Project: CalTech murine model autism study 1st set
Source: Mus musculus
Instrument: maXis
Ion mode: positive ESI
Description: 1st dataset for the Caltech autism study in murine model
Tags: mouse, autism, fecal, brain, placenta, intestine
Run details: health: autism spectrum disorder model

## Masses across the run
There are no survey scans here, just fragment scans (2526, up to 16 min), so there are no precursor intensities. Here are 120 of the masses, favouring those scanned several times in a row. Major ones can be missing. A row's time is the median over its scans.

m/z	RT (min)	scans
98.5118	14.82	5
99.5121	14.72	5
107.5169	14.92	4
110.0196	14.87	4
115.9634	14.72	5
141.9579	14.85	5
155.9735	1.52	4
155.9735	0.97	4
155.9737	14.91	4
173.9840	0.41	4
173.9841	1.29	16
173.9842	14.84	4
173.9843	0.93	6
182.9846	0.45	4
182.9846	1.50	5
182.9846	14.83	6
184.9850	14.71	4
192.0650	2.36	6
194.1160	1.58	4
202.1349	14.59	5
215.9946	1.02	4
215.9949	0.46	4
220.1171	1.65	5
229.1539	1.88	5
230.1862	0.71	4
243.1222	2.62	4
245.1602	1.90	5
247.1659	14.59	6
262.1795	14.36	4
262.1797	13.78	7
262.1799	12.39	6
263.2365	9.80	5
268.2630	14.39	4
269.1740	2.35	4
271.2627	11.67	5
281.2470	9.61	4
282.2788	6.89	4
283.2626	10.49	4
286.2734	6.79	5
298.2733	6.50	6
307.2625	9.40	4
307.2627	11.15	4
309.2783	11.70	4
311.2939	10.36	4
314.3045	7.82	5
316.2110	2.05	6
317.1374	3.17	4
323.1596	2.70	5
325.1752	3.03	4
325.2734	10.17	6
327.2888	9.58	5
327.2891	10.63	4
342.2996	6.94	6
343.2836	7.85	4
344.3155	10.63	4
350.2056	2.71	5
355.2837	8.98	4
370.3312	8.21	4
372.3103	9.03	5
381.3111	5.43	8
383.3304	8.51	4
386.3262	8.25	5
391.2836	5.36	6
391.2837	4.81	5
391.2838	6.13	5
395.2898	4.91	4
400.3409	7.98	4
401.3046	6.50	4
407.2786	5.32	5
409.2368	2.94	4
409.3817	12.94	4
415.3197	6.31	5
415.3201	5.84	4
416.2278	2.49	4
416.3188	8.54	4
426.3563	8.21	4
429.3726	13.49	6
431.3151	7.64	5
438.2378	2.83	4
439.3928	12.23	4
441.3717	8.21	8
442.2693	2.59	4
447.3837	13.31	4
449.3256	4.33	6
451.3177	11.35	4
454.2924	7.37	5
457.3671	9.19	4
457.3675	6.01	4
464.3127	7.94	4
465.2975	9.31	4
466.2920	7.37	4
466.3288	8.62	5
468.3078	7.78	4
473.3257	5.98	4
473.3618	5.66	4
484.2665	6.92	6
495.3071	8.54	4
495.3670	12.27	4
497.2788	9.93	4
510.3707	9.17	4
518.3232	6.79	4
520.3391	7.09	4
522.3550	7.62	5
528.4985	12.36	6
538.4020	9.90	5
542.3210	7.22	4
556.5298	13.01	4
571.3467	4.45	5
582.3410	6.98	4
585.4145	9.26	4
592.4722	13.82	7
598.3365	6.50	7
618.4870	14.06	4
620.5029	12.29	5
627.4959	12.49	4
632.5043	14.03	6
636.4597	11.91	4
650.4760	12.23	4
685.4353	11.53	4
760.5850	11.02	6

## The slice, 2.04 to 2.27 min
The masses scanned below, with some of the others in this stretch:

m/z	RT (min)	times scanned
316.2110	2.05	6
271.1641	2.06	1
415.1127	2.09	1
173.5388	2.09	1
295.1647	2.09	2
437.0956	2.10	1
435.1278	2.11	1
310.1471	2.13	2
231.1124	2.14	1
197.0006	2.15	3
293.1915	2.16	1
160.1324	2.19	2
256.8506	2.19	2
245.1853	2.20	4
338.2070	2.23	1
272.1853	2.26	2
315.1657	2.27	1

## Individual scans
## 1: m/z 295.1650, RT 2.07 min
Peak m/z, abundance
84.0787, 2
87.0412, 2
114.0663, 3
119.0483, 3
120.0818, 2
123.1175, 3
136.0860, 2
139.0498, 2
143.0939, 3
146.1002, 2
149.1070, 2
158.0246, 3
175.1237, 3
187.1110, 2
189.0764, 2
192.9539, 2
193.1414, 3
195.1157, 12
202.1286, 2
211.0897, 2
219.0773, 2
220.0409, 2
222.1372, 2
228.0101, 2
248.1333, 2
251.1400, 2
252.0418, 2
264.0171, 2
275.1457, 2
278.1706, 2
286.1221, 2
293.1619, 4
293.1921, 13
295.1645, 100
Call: Mass differences fit C6H10O4 to 149.1070. Low-mass fragments fit 149.1070 C9H13N2+, 139.0498 C6H7N2O2+, 136.0860 C7H10N3+.

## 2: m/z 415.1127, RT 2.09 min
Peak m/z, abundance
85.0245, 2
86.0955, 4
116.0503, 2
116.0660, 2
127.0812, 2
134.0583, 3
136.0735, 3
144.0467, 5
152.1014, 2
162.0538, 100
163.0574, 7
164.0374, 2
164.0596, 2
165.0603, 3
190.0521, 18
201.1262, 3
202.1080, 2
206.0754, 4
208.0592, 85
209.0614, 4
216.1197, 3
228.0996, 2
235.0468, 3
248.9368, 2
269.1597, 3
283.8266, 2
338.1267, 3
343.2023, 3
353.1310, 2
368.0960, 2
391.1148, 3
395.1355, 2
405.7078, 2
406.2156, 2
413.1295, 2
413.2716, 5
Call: The ion is C20H19N2O8+. Estimated probability 0.98.
Fragment ions: 162.0538 = C9H8NO2+ | 208.0592 = C10H10NO4+

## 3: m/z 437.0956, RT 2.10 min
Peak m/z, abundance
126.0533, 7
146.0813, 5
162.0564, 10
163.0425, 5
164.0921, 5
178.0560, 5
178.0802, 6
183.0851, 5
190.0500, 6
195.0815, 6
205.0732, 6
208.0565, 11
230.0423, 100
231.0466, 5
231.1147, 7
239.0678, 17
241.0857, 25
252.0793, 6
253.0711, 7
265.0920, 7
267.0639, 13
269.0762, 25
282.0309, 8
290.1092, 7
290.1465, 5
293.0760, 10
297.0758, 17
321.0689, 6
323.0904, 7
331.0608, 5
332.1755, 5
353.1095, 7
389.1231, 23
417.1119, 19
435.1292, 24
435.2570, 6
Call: Best ion formula, uncertain: C20H18N2NaO8+. A better scan would help confirm this. Estimated probability 0.81.
Fragment ions: 126.0533 = C4H9NNaO2+ | 146.0813 = C6H12NO3+ | 190.0500 = C10H8NO3+ | 205.0732 = C12H10N2Na+ | 208.0565 = C8H11NNaO4+ | 230.0423 = C10H9NNaO4+ | 239.0678 = C13H12NaO3+ loss of C7H6N2O5 | 241.0857 = C15H13O3+ loss of C5H5N2NaO5 | 252.0793 = C19H10N+ | 253.0711 = C12H13O6+ loss of C8H5N2NaO2 | 267.0639 = C16H11O4+ loss of C4H7N2NaO4 | 269.0762 = C11H13N2O6+ loss of C9H5NaO2 | 293.0760 = C13H13N2O6+ loss of C7H5NaO2 | 297.0758 = C17H13O5+ loss of C3H5N2NaO3 | 321.0689 = C12H14N2NaO7+ loss of C8H4O | 323.0904 = C19H15O5+ loss of CH3N2NaO3 | 353.1095 = C17H18N2NaO5+ loss of C3O3

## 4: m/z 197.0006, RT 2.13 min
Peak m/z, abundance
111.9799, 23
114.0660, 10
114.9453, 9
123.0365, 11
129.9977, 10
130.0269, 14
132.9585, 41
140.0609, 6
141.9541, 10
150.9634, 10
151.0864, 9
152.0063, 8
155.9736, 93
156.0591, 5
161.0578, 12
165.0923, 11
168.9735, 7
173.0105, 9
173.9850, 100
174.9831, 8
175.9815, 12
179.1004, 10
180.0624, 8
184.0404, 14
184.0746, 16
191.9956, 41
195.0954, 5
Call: Reads as inorganic or metal-containing ion. Estimated probability 0.80.

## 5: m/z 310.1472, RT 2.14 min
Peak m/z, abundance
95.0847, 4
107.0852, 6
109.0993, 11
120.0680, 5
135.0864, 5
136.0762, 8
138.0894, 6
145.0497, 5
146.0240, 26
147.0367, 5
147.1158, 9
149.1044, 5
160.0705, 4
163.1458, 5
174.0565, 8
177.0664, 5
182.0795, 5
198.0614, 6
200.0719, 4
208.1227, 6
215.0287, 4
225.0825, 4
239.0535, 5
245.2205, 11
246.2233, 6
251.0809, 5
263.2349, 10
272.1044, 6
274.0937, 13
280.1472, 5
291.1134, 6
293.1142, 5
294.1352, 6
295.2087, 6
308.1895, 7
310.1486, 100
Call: Low-mass fragments fit 147.1158 C11H15+, 136.0762 C8H10NO+, 107.0852 C8H11+, 95.0847 C7H11+. Commonly read as 136.0762 (tyrosine immonium), though other structures fit.

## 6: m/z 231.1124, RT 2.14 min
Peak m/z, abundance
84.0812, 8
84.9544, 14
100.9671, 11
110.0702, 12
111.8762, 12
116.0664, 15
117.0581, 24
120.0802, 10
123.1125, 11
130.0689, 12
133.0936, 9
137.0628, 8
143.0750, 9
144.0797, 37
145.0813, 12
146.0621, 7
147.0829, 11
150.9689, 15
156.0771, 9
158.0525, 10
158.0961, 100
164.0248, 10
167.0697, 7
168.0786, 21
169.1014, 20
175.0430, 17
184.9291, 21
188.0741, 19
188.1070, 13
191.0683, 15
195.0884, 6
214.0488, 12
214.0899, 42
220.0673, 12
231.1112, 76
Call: Tentatively Tetrahydroharman-3-carboxylic acid, CC1NC(C(=O)O)Cc2c1[nH]c1ccccc21 or a related isomer (C13H14N2O2, [M+H]+).

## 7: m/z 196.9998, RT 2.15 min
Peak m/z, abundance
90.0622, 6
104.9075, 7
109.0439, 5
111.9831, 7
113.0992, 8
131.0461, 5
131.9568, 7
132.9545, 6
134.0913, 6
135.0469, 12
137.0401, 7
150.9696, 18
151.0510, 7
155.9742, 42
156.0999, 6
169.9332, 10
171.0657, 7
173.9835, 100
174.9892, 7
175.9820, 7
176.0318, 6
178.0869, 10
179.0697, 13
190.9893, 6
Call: Reads as inorganic or metal-containing ion. A better scan would help confirm this. Estimated probability 0.78.

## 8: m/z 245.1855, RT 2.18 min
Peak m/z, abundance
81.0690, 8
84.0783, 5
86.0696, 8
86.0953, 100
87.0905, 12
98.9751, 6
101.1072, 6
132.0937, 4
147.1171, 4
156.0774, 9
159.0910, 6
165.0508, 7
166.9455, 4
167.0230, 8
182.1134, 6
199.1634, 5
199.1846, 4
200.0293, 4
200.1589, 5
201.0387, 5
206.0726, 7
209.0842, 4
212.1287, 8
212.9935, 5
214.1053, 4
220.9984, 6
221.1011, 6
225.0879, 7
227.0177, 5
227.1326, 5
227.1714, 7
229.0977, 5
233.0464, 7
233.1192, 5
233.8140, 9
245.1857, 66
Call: Ion C12H25N2O3+, likely [M+H]+ of C12H24N2O3; structure open. Estimated probability 0.90. Likely class: Carboxylic acids and derivatives.
Chance of each structure for C12H24N2O3 [M+H]+: Leucylleucine, CC(C)CC(N)C(=O)NC(CC(C)C)C(=O)O (0.10) | H-Leu-Ile-OH, CCC(C)C(NC(=O)C(N)CC(C)C)C(=O)O (0.05) | not listed (0.85)
Fragment ions: 81.0690 = C6H9+ loss of C6H16N2O3 | 86.0953 = C5H12N+ loss of C7H13NO3 | 87.0905 = C4H11N2+ loss of C8H14O3 | 101.1072 = C5H13N2+ loss of C7H12O3 | 245.1857 = C12H25N2O3+ (precursor)

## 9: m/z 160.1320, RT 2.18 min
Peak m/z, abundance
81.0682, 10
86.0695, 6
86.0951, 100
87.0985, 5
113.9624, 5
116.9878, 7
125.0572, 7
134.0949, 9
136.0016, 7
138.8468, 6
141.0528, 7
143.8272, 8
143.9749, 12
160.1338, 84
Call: The ion is C8H18NO2+. A better scan would help confirm this.

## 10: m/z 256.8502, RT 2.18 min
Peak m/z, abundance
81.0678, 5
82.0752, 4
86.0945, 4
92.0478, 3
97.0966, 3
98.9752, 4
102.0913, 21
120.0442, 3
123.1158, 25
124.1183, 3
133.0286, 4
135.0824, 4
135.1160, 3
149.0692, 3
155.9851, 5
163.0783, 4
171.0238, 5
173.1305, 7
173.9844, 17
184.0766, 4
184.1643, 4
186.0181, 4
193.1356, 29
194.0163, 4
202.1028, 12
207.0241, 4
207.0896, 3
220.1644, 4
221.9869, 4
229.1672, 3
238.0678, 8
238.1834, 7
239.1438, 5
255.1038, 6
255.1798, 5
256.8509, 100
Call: No annotation.

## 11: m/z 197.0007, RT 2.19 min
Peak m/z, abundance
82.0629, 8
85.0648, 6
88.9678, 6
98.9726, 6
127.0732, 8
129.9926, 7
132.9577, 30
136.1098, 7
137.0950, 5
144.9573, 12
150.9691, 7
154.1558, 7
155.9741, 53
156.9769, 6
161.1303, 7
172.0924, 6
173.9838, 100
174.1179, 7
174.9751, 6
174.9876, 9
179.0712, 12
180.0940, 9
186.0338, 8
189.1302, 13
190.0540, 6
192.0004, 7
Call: Reads as inorganic or metal-containing ion. Estimated probability 0.80.

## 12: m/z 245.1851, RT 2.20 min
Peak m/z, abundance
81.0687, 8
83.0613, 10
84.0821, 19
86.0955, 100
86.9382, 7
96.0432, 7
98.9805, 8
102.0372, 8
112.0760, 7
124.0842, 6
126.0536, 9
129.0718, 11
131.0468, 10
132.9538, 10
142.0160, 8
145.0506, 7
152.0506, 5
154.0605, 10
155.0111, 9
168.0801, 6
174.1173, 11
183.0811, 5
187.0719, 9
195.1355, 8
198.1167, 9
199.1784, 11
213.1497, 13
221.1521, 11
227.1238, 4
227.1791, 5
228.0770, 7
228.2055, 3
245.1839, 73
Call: Ion C12H25N2O3+, likely [M+H]+ of C12H24N2O3; structure open. Estimated probability 0.86. Likely class: Carboxylic acids and derivatives.
Chance of each structure for C12H24N2O3 [M+H]+: Leucylleucine, CC(C)CC(N)C(=O)NC(CC(C)C)C(=O)O (0.21) | H-Leu-Ile-OH, CCC(C)C(NC(=O)C(N)CC(C)C)C(=O)O (0.05) | not listed (0.74)
Fragment ions: 81.0687 = C6H9+ loss of C6H16N2O3 | 86.0955 = C5H12N+ loss of C7H13NO3 | 96.0432 = C5H6NO+ | 112.0760 = C6H10NO+ loss of C6H15NO2 | 245.1839 = C12H25N2O3+ (precursor)

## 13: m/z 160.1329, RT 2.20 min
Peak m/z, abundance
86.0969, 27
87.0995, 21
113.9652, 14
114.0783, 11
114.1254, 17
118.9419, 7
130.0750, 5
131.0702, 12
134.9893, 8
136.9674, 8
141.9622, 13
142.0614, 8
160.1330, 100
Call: The ion is C8H18NO2+.

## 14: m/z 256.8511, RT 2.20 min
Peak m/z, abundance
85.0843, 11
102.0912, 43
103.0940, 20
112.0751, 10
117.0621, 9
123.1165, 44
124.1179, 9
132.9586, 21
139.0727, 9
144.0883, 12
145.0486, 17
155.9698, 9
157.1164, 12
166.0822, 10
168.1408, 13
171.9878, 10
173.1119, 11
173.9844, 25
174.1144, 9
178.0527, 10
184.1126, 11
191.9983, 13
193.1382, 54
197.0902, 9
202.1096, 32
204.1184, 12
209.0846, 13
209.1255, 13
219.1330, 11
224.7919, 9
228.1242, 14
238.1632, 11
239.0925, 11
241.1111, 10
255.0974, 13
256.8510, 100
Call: Unassigned.

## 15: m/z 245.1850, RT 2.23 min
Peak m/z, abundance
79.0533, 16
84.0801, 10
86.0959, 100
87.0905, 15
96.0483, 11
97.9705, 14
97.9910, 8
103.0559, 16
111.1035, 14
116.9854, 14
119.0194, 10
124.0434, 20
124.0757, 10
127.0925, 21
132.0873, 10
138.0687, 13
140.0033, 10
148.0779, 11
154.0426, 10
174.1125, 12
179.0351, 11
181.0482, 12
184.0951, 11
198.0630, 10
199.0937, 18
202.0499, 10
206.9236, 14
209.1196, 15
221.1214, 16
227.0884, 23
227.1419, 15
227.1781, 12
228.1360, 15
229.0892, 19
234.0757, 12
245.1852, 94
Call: Best ion formula, uncertain: C12H25N2O3+.

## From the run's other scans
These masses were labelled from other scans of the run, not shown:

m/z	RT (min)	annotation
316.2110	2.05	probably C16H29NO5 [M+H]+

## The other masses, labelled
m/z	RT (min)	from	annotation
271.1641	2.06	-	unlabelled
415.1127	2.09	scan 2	C20H19N2O8+
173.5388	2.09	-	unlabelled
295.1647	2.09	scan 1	unlabelled
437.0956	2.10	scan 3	tentatively C20H18N2NaO8+
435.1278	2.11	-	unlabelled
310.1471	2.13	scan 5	unlabelled
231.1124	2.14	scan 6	tentatively Tetrahydroharman-3-carboxylic acid or an isomer, C13H14N2O2 [M+H]+
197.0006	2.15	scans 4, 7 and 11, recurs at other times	probably an inorganic or metal-containing ion (perhaps background, or a peak's tail)
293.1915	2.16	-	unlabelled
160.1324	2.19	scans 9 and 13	probably C8H18NO2+
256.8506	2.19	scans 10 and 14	unlabelled
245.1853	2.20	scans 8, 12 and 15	probably C12H24N2O3 [M+H]+
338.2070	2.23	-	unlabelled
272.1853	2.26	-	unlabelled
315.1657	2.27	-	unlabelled